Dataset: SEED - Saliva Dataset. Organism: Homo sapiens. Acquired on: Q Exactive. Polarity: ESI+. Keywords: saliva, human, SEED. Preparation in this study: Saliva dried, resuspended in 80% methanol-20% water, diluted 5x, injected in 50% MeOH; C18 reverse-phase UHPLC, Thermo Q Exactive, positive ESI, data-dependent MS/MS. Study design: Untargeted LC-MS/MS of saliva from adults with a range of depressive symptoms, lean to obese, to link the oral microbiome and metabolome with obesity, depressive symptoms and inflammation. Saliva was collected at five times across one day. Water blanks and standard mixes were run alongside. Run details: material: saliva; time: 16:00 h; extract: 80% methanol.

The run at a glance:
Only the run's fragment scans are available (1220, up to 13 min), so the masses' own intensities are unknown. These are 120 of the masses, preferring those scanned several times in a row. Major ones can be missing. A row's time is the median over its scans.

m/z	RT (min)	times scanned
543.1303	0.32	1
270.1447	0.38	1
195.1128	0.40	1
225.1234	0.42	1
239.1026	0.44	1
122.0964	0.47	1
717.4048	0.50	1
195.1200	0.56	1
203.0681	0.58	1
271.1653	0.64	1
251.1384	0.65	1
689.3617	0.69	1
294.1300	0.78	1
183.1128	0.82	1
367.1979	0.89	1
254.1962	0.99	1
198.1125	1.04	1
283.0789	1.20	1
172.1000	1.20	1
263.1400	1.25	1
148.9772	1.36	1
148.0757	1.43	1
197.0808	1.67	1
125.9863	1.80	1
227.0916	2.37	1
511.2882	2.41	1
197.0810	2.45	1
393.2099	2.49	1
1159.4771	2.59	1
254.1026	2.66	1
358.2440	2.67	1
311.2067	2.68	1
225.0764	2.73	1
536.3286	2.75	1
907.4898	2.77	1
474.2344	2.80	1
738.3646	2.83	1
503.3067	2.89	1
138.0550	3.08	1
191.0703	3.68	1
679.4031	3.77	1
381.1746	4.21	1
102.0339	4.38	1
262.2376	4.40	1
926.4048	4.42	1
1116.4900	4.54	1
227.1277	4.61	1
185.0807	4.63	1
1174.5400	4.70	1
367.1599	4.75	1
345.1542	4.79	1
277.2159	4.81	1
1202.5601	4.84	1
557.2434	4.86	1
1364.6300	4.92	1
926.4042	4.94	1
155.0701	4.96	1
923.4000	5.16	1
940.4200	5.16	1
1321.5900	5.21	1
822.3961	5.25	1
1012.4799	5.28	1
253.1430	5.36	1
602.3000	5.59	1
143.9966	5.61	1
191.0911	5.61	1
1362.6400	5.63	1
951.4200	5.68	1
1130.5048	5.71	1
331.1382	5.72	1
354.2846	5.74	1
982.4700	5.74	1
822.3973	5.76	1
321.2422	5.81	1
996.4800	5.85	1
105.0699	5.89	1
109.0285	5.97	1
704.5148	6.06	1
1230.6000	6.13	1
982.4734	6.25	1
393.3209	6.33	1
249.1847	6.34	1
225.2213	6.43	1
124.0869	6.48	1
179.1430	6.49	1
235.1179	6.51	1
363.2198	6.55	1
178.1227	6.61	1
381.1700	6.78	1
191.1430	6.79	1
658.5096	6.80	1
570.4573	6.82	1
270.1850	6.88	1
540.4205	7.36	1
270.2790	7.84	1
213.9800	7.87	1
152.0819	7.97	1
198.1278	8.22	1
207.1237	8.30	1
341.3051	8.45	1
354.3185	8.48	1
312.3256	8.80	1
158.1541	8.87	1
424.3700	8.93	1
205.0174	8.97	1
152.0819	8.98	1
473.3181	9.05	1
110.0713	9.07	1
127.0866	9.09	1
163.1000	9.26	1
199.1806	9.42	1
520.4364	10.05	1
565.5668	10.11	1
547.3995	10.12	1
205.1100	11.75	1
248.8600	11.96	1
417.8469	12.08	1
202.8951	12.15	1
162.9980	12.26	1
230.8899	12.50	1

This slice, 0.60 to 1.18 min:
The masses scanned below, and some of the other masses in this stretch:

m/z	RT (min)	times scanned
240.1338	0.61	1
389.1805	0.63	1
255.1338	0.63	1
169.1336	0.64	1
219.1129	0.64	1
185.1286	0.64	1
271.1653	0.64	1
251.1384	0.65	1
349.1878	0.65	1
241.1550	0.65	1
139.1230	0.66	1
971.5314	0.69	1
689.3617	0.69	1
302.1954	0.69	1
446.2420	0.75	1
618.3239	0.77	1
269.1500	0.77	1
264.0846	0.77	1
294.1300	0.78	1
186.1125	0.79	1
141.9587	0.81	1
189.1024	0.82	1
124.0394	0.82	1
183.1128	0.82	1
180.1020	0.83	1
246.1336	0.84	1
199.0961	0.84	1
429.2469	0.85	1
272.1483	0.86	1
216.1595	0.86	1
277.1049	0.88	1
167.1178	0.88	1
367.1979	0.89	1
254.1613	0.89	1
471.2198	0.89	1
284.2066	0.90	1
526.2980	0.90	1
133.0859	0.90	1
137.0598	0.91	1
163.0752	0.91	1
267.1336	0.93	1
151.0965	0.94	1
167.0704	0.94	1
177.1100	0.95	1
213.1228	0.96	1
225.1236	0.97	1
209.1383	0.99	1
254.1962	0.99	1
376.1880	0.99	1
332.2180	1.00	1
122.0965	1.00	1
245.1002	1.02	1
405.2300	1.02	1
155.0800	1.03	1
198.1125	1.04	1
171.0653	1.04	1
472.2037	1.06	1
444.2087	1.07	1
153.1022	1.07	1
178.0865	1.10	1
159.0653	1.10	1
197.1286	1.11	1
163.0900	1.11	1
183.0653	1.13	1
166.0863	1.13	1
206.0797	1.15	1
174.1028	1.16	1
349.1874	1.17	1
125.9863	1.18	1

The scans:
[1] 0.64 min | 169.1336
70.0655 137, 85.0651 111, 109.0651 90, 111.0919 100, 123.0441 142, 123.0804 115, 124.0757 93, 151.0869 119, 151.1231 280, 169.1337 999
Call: Ion formula C9H17N2O+; adduct and structure open. (p = 0.99).
Fragment ions: 169.1337 C9H17N2O+ (precursor) | 151.1231 C9H15N2+ (H2O lost) | 124.0757 C7H10NO+ (C2H7N lost) | 123.0804 C8H11O+ (CH6N2 lost) | 111.0919 C6H11N2+ (C3H6O lost) | 109.0651 C7H9O+ (C2H8N2 lost) | 85.0651 C5H9O+ (C4H8N2 lost) | 70.0655 C4H8N+ (C5H9NO lost)

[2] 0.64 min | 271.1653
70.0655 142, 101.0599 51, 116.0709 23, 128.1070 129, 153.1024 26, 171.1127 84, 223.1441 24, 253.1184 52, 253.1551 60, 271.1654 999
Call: C13H23N2O4+; most likely C13H22N2O4 as [M+H]+. No structure assigned. (p = 0.84). Likely class: Carboxylic acids and derivatives.
Fragment ions: 271.1654 C13H23N2O4+ (precursor) | 253.1551 C13H21N2O3+ (H2O lost) | 223.1441 C12H19N2O2+ (CH4O2 lost) | 171.1127 C8H15N2O2+ | 153.1024 C8H13N2O+ | 128.1070 C7H14NO+ | 116.0709 C5H10NO2+ | 101.0599 C5H9O2+ | 70.0655 C4H8N+

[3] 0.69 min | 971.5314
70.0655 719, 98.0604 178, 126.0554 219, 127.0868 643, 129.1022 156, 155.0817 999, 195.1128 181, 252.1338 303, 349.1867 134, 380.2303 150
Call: Ion formula probably C45H71N12O12+. (p = 0.70). Likely class: Polypeptides.
Fragment ions: 252.1338 C12H18N3O3+ | 195.1128 C10H15N2O2+ | 155.0817 C7H11N2O2+ | 129.1022 C6H13N2O+ | 127.0868 C6H11N2O+ | 126.0554 C6H8NO2+ | 98.0604 C5H8NO+ | 70.0655 C4H8N+
Possible structures for C45H70N12O12 [M+H]+ (probability): 0.11 NCCCCC(NC(=O)CNC(=O)C1CCCN1C(=O)C1CCCN1C(=O)C1CCCN1C(=O)C1CCCN1C(=O)C1CCCN1C(=O)CN)C(=O)N1CCCC1C(=O)NC(CCC(N)=O)C(=O)O (in silico) | 0.89 other

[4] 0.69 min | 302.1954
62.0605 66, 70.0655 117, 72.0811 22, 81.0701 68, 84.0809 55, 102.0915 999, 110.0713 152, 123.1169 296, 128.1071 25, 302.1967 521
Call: [M+H]+ of C15H27NO5; best candidate, uncertain: CC1(C)CC(OC(=O)CCC(=O)O)CC(C)(C)N1CCO. (p = 0.63).
Fragment ions: 302.1967 C15H28NO5+ (precursor) | 123.1169 C9H15+ | 102.0915 C5H12NO+ | 84.0809 C5H10N+ | 81.0701 C6H9+ | 70.0655 C4H8N+ | 62.0605 C2H8NO+
Possible structures for C15H27NO5 [M+H]+ (probability): 0.63 CC1(C)CC(OC(=O)CCC(=O)O)CC(C)(C)N1CCO | 0.05 CC1(C)CC(O)CC(C)(C)N1CCOC(=O)CCC(=O)O | 0.04 CCON1C(C)(C)CC(OC(=O)CCC(=O)O)CC1(C)C | 0.03 CC(O)N1C(C)(C)CC(OC(=O)CCC(=O)O)CC1(C)C | 0.25 other

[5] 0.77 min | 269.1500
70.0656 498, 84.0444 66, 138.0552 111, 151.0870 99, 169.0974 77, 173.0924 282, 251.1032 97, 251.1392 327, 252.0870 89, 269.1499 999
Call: Ion formula probably C13H21N2O4+. (p = 0.61).
Fragment ions: 269.1499 C13H21N2O4+ (precursor) | 251.1392 C13H19N2O3+ (H2O lost) | 173.0924 C7H13N2O3+ (C6H8O lost) | 169.0974 C8H13N2O2+ | 151.0870 C8H11N2O+ | 138.0552 C7H8NO2+ | 84.0444 C4H6NO+ | 70.0656 C4H8N+

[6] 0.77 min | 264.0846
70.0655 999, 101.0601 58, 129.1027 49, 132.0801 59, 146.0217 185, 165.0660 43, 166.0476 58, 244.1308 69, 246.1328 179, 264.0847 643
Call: Ion formula probably C11H15NNaO5+. (p = 0.76).
Fragment ions: 264.0847 C11H15NNaO5+ (precursor) | 166.0476 C6H9NNaO3+ (C5H6O2 lost) | 146.0217 C6H5NNaO2+ | 132.0801 C9H10N+ | 101.0601 C5H9O2+ | 70.0655 C4H8N+

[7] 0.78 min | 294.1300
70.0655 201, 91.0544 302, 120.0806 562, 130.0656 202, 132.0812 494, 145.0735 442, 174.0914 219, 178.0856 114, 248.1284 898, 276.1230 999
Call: By mass alone: 132.0812 C9H10N+, 130.0656 C9H8N+, 120.0806 C8H10N+, 91.0544 C7H7+, 70.0655 C4H8N+. Often a marker: 130.0656 (indole methylene), 120.0806 (phenylalanine immonium), 91.0544 (benzyl or tropylium); isomers are possible.

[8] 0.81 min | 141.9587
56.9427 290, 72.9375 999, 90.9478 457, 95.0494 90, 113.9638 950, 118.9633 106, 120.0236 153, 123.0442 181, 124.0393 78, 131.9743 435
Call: Likely inorganic or metal-containing ion. (p = 0.80)

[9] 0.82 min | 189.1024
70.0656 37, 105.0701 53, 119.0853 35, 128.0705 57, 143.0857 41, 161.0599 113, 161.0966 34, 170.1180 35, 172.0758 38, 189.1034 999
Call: C11H13N2O+; most likely C11H12N2O as [M+H]+. No structure assigned.

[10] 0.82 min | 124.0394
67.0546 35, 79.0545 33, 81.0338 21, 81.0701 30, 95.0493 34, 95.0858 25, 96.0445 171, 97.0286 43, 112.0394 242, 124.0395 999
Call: Ion formula probably C6H6NO2+. (p = 0.61).
Fragment ions: 124.0395 C6H6NO2+ (precursor) | 97.0286 C5H5O2+ (HCN lost) | 96.0445 C5H6NO+ (CO lost) | 81.0338 C5H5O+ (HNCO lost)

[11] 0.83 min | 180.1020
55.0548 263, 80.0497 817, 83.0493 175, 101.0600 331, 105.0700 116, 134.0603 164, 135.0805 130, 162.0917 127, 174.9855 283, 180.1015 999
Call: C10H14NO2+; most likely C10H14NO2 as [M]+. No structure assigned. (p = 0.75).
Fragment ions: 180.1015 C10H14NO2+ (precursor) | 162.0917 C10H12NO+ (H2O lost) | 135.0805 C9H11O+ (CH3NO lost) | 134.0603 C8H8NO+ (C2H6O lost) | 105.0700 C8H9+ (C2H5NO2 lost) | 101.0600 C5H9O2+ (C5H5N lost) | 83.0493 C5H7O+ (C5H7NO lost) | 80.0497 C5H6N+ | 55.0548 C4H7+
Possible structures for C10H14NO2 [M]+ (probability): 0.39 carboxybutylpyridinium, O=C(O)CCCC[n+]1ccccc1 | 0.61 other

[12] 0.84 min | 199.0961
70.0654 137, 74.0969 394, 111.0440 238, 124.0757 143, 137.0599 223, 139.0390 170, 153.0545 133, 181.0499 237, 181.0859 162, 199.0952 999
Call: Precursor loses H2O to 181.0859, C2H6O to 153.0545. By mass alone: 153.0545 C8H9O3+, 139.0390 C7H7O3+, 124.0757 C7H10NO+, 111.0440 C6H7O2+, 70.0654 C4H8N+. Often a marker: 70.0654 (proline immonium); isomers are possible.

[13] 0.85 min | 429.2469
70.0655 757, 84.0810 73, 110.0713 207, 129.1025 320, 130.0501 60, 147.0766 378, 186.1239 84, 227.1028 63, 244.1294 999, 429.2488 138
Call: By mass alone: 147.0766 C5H11N2O3+, 130.0501 C5H8NO3+, 129.1025 C6H13N2O+, 110.0713 C5H8N3+, 84.0810 C5H10N+, 70.0655 C4H8N+. Often a marker: 110.0713 (histidine immonium), 70.0655 (proline immonium); isomers are possible.

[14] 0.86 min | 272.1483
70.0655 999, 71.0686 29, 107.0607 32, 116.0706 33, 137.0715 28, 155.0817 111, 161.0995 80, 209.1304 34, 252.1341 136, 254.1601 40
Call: By mass alone: 70.0655 C4H8N+. Often a marker: 70.0655 (proline immonium); isomers are possible.

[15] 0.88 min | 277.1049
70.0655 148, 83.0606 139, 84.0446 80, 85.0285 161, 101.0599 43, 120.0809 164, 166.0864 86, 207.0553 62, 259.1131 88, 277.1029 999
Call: Formula candidates: C11H13N6O3+ 0.08. By mass alone: 120.0809 C8H10N+, 101.0599 C5H9O2+, 85.0285 C4H5O2+, 84.0446 C4H6NO+, 83.0606 C4H7N2+, 70.0655 C4H8N+. Often a marker: 120.0809 (phenylalanine immonium), 84.0446 (glutamate or glutamine fragment), 70.0655 (proline immonium); isomers are possible.

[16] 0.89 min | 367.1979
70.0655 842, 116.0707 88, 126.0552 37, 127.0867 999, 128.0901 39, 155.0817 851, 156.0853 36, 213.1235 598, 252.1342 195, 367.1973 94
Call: Tentatively NCC(=O)N1CCCC1C(=O)N1CCCC1C(=O)N1CCCC1C(=O)O or a related isomer (C17H26N4O5, [M+H]+). (p = 0.65). Likely class: Polypeptides.
Fragment ions: 367.1973 C17H27N4O5+ (precursor) | 252.1342 C12H18N3O3+ | 213.1235 C10H17N2O3+ | 155.0817 C7H11N2O2+ | 127.0867 C6H11N2O+ | 116.0707 C5H10NO2+ | 70.0655 C4H8N+

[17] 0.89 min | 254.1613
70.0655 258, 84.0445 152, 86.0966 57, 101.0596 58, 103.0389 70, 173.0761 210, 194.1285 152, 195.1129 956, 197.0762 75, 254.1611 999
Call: C11H20N5O2+; most likely C11H19N5O2 as [M+H]+. No structure assigned. (p = 0.85).
Fragment ions: 254.1611 C11H20N5O2+ (precursor) | 195.1129 C10H15N2O2+ (CH5N3 lost) | 194.1285 C10H16N3O+ (CH4N2O lost) | 101.0596 C5H9O2+ | 86.0966 C5H12N+ | 84.0445 C4H6NO+ | 70.0655 C4H8N+
Possible structures for C11H19N5O2 [M+H]+ (probability): 0.23 Verpacamide A, NC(N)=NCCCC1NC(=O)C2CCCN2C1=O | 0.77 other

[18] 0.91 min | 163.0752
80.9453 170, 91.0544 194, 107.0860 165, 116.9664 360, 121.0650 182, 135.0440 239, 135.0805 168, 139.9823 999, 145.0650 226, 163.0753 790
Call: Ion formula probably C10H11O2+. (p = 0.51).
Fragment ions: 163.0753 C10H11O2+ (precursor) | 145.0650 C10H9O+ (H2O lost) | 135.0805 C9H11O+ (CO lost) | 135.0440 C8H7O2+ (C2H4 lost) | 121.0650 C8H9O+ (C2H2O lost) | 107.0860 C8H11+ (C2O2 lost) | 91.0544 C7H7+ (C3H4O2 lost)

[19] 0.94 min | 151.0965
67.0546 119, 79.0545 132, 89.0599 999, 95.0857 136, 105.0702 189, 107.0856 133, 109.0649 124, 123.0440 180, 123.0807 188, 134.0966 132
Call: Tentatively Triethylene glycol, OCCOCCOCCO or a related isomer (C6H14O4, [M+H]+).

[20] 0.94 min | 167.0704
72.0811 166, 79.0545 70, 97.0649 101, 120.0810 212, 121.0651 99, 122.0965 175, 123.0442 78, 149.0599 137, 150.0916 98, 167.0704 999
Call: Precursor loses H2O to 149.0599, CH2O2 to 121.0651. By mass alone: 123.0442 C7H7O2+, 121.0651 C8H9O+, 97.0649 C6H9O+, 79.0545 C6H7+.

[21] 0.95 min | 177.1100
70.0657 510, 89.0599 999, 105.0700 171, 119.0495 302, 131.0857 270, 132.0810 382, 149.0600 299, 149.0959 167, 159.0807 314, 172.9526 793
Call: The ion at 89.0599 would be the monomer if this is a proton-bound dimer. By mass alone: 70.0657 C4H8N+. Often a marker: 70.0657 (proline immonium); isomers are possible.

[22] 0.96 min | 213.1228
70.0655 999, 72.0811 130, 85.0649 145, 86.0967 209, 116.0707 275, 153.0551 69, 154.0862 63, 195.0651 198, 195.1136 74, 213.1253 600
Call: Formula candidates: C10H17N2O3+ 0.86. Top candidate: [M+H]+ of C10H16N2O3. If C10H17N2O3+: assigned ions: 195.1136 C10H15N2O2+, 154.0862 C8H12NO2+, 153.0551 C8H9O3+, 116.0707 C5H10NO2+, 86.0967 C5H12N+, 85.0649 C5H9O+, 72.0811 C4H10N+, 70.0655 C4H8N+.

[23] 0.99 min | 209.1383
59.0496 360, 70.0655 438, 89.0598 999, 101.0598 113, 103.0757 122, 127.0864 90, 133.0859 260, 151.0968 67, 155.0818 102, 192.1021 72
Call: By mass alone: 151.0968 C6H15O4+, 133.0859 C6H13O3+, 103.0757 C5H11O2+, 89.0598 C4H9O2+, 70.0655 C4H8N+, 59.0496 C3H7O+. Often a marker: 133.0859 (polyethylene glycol unit), 89.0598 (polyethylene glycol unit), 70.0655 (proline immonium); isomers are possible.

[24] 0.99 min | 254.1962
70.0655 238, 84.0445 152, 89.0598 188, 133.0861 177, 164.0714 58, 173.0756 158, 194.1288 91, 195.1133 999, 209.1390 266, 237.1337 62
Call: Ion formula probably C11H28NO5+. This scan alone may not settle the call.

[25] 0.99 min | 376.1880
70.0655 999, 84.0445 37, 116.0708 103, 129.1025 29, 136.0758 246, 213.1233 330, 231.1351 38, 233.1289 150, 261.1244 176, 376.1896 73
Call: Likely Tyr-Pro-Pro, NC(Cc1ccc(O)cc1)C(=O)N1CCCC1C(=O)N1CCCC1C(=O)O or a close isomer (C19H25N3O5, [M+H]+). (p = 0.75). Likely class: Polypeptides.
Fragment ions: 376.1896 C19H26N3O5+ (precursor) | 261.1244 C14H17N2O3+ | 233.1289 C13H17N2O2+ | 213.1233 C10H17N2O3+ | 136.0758 C8H10NO+ | 116.0708 C5H10NO2+ | 70.0655 C4H8N+

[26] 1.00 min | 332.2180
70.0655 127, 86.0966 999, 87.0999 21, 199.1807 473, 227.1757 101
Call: C15H30N3O5+; most likely C15H29N3O5 as [M+H]+. No structure assigned. (p = 0.96). Likely class: Polypeptides.
Fragment ions: 227.1757 C12H23N2O2+ | 199.1807 C11H23N2O+ | 86.0966 C5H12N+ | 70.0655 C4H8N+
Possible structures for C15H29N3O5 [M+H]+ (probability): 0.09 Ile-Ile-Ser, CCC(C)C(N)C(=O)NC(C(=O)NC(CO)C(=O)O)C(C)CC | 0.08 Ile-Leu-Ser, CCC(C)C(N)C(=O)NC(CC(C)C)C(=O)NC(CO)C(=O)O | 0.07 Leu-Ile-Ser, CCC(C)C(NC(=O)C(N)CC(C)C)C(=O)NC(CO)C(=O)O | 0.05 Leu-Leu-Ser, CC(C)CC(N)C(=O)NC(CC(C)C)C(=O)NC(CO)C(=O)O | 0.71 other

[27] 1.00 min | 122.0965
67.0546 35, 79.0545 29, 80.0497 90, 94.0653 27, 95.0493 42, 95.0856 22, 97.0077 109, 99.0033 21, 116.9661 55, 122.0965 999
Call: Ion formula C8H12N+; adduct and structure open.

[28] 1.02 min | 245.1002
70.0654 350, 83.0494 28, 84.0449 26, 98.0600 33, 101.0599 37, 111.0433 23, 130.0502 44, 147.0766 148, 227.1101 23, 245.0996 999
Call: By mass alone: 101.0599 C5H9O2+, 98.0600 C5H8NO+, 84.0449 C4H6NO+, 83.0494 C5H7O+, 70.0654 C4H8N+. Often a marker: 70.0654 (proline immonium); isomers are possible.

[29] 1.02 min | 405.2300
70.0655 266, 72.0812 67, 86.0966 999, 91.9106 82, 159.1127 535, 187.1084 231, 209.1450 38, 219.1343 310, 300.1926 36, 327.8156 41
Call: By mass alone: 159.1127 C7H15N2O2+, 86.0966 C5H12N+, 72.0812 C4H10N+, 70.0655 C4H8N+. Often a marker: 86.0966 (leucine or isoleucine immonium), 70.0655 (proline immonium); isomers are possible.

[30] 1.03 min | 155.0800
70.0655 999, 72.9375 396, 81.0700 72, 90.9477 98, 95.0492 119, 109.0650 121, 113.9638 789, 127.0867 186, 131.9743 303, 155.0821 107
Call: C7H11N2O2+; most likely C7H10N2O2 as [M+H]+. No structure assigned.

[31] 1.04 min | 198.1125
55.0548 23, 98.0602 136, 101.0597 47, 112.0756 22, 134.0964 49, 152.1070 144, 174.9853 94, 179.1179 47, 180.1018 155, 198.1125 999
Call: Ion formula C10H16NO3+; adduct and structure open. (p = 0.99).
Fragment ions: 198.1125 C10H16NO3+ (precursor) | 180.1018 C10H14NO2+ (H2O lost) | 152.1070 C9H14NO+ (CH2O2 lost) | 134.0964 C9H12N+ (CH2O2 + H2O lost) | 112.0756 C6H10NO+ (C4H6O2 lost) | 101.0597 C5H9O2+ (C5H7NO lost) | 98.0602 C5H8NO+ | 55.0548 C4H7+

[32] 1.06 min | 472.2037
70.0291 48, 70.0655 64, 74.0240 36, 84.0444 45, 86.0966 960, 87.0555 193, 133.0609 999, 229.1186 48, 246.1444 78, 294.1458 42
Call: Ion formula probably C19H30N5O9+. (p = 0.61).
Fragment ions: 294.1458 C14H20N3O4+ | 246.1444 C10H20N3O4+ | 229.1186 C10H17N2O4+ | 133.0609 C4H9N2O3+ | 87.0555 C3H7N2O+ | 86.0966 C5H12N+ | 84.0444 C4H6NO+ | 70.0655 C4H8N+ | 70.0291 C3H4NO+
Possible structures for C19H29N5O9 [M+H]+ (probability): 0.15 CC(C)CC(NC(=O)C(CC(=O)O)NC(=O)C1CCC(=O)N1)C(=O)NC(CC(N)=O)C(=O)O (in silico) | 0.85 other

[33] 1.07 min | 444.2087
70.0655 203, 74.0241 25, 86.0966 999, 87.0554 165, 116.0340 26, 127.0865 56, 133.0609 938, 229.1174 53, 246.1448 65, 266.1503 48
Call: C18H30N5O8+; most likely C18H29N5O8 as [M+H]+. No structure assigned. (p = 0.87).
Fragment ions: 266.1503 C13H20N3O3+ | 246.1448 C10H20N3O4+ | 133.0609 C4H9N2O3+ | 127.0865 C6H11N2O+ | 87.0554 C3H7N2O+ | 86.0966 C5H12N+ | 70.0655 C4H8N+
Possible structures for C18H29N5O8 [M+H]+ (probability): 0.16 CC(C)CC(NC(=O)C(CO)NC(=O)C1CCC(=O)N1)C(=O)NC(CC(N)=O)C(=O)O (in silico) | 0.84 other

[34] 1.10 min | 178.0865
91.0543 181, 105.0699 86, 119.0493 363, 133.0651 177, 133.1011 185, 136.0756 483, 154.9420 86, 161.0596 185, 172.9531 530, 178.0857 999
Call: Ion formula C10H12NO2+; adduct and structure open. (p = 0.99).
Fragment ions: 178.0857 C10H12NO2+ (precursor) | 161.0596 C10H9O2+ (NH3 lost) | 136.0756 C8H10NO+ (C2H2O lost) | 133.0651 C9H9O+ (CH3NO lost) | 119.0493 C8H7O+ (C2H5NO lost) | 105.0699 C8H9+ (C2H3NO2 lost) | 91.0543 C7H7+ (C3H5NO2 lost)
Possible structures for C10H13NO3 [M+H-H2O]+ (probability): 0.17 N-Acetyldopamine, CC(=O)NCCc1ccc(O)c(O)c1 | 0.83 other

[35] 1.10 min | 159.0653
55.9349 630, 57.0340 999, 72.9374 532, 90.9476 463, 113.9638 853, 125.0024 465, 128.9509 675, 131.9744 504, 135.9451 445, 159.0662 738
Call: Ion formula probably C7H11O4+. Much of the strong signal is not assigned to this ion.

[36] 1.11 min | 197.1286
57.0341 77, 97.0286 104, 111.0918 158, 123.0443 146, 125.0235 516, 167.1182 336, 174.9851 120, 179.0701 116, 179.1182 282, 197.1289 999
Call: C10H17N2O2+; most likely C10H16N2O2 as [M+H]+. No structure assigned. (p = 0.77).
Fragment ions: 197.1289 C10H17N2O2+ (precursor) | 179.1182 C10H15N2O+ (H2O lost) | 167.1182 C9H15N2O+ (CH2O lost) | 123.0443 C7H7O2+ (C3H10N2 lost) | 111.0918 C6H11N2+ (C4H6O2 lost) | 97.0286 C5H5O2+ | 57.0341 C3H5O+

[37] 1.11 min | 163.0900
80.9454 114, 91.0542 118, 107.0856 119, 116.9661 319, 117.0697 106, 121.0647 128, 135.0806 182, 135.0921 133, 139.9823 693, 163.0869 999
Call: Unassigned.

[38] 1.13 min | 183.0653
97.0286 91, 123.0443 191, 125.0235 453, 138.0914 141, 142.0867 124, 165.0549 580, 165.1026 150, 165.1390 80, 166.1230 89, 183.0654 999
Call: Precursor loses H2O to 165.0549, C2H4O2 to 123.0443. By mass alone: 125.0235 C6H5O3+, 123.0443 C7H7O2+, 97.0286 C5H5O2+.

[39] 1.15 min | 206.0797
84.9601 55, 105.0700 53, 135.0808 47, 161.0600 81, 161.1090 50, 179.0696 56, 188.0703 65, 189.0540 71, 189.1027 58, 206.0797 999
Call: Ion formula probably C9H13NNaO3+. This ion alone may not settle the call.

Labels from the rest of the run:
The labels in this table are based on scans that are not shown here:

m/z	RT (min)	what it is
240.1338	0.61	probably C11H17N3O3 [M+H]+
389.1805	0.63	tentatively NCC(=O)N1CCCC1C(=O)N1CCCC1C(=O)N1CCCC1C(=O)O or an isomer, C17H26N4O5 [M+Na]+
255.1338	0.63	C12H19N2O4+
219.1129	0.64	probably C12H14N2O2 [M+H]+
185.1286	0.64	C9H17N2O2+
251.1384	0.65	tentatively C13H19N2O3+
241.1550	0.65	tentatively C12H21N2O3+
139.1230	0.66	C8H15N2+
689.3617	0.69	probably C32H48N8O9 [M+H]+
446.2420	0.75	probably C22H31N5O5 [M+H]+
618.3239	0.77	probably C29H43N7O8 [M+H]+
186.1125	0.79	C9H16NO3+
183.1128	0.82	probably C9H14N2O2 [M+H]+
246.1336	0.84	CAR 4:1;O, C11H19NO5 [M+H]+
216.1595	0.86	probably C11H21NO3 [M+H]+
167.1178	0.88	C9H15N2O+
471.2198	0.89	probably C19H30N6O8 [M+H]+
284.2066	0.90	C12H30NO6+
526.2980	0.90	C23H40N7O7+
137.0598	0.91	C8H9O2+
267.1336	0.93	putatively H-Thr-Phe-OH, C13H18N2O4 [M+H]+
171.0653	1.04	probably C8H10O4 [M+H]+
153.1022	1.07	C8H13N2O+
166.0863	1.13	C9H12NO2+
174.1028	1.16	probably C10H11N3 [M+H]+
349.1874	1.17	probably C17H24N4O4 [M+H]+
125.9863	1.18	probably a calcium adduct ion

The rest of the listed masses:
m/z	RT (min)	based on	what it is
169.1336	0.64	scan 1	C9H17N2O+
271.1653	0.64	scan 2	probably C13H22N2O4 [M+H]+
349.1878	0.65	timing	probably [M+H-H2O]+ of the molecule that gives 389.1805 (tentatively NCC(=O)N1CCCC1C(=O)N1CCCC1C(=O)N1CCCC1C(=O)O or an isomer)
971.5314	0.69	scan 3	tentatively C45H71N12O12+
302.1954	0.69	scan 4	tentatively CC1(C)CC(OC(=O)CCC(=O)O)CC(C)(C)N1CCO, C15H27NO5 [M+H]+, usually a lab contaminant
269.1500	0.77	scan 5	tentatively C13H21N2O4+
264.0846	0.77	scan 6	tentatively C11H15NNaO5+
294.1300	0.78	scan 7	unassigned
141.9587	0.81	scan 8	probably an inorganic or metal-containing ion
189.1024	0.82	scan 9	probably C11H12N2O [M+H]+
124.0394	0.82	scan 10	tentatively C6H6NO2+
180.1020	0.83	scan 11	probably C10H14NO2 [M]+
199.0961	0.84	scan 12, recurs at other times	unassigned (perhaps background, or a peak's tail)
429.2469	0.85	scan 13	unassigned
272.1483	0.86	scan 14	unassigned
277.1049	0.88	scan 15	unassigned
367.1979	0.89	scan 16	tentatively NCC(=O)N1CCCC1C(=O)N1CCCC1C(=O)N1CCCC1C(=O)O or an isomer, C17H26N4O5 [M+H]+
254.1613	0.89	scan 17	probably C11H19N5O2 [M+H]+
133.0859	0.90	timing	probably [M+H-H2O]+ of the molecule that gives 151.0965 (tentatively Triethylene glycol or an isomer), usually a lab contaminant
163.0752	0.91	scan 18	tentatively C10H11O2+
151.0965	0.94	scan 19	tentatively Triethylene glycol or an isomer, C6H14O4 [M+H]+, usually a lab contaminant
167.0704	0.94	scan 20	unassigned
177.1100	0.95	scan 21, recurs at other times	unassigned (perhaps background, or a peak's tail)
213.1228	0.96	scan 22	unassigned
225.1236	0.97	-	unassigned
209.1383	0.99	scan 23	unassigned
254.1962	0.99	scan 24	tentatively C11H28NO5+
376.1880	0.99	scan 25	likely Tyr-Pro-Pro or an isomer, C19H25N3O5 [M+H]+
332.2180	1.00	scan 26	probably C15H29N3O5 [M+H]+
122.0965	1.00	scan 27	probably C8H12N+
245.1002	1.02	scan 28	unassigned
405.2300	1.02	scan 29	unassigned
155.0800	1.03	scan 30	probably C7H10N2O2 [M+H]+
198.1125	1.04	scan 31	C10H16NO3+
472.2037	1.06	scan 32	tentatively C19H30N5O9+
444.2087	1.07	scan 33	probably C18H29N5O8 [M+H]+
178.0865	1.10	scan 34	C10H12NO2+
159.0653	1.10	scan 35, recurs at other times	tentatively C7H11O4+ (the spectrum may be mixed) (perhaps background, or a peak's tail)
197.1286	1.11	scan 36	probably C10H16N2O2 [M+H]+
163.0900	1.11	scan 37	unassigned
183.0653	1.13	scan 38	unassigned
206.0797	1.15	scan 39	tentatively C9H13NNaO3+

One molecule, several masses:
- At 0.63 min, 2 masses probably come from one molecule, tentatively NCC(=O)N1CCCC1C(=O)N1CCCC1C(=O)N1CCCC1C(=O)O or an isomer (C17H26N4O5): 389.1805 [M+Na]+ and 349.1878 [M+H-H2O]+.
- At 0.94 min, 2 masses probably come from one molecule, tentatively Triethylene glycol or an isomer (C6H14O4), usually a lab contaminant: 151.0965 [M+H]+ and 133.0859 [M+H-H2O]+.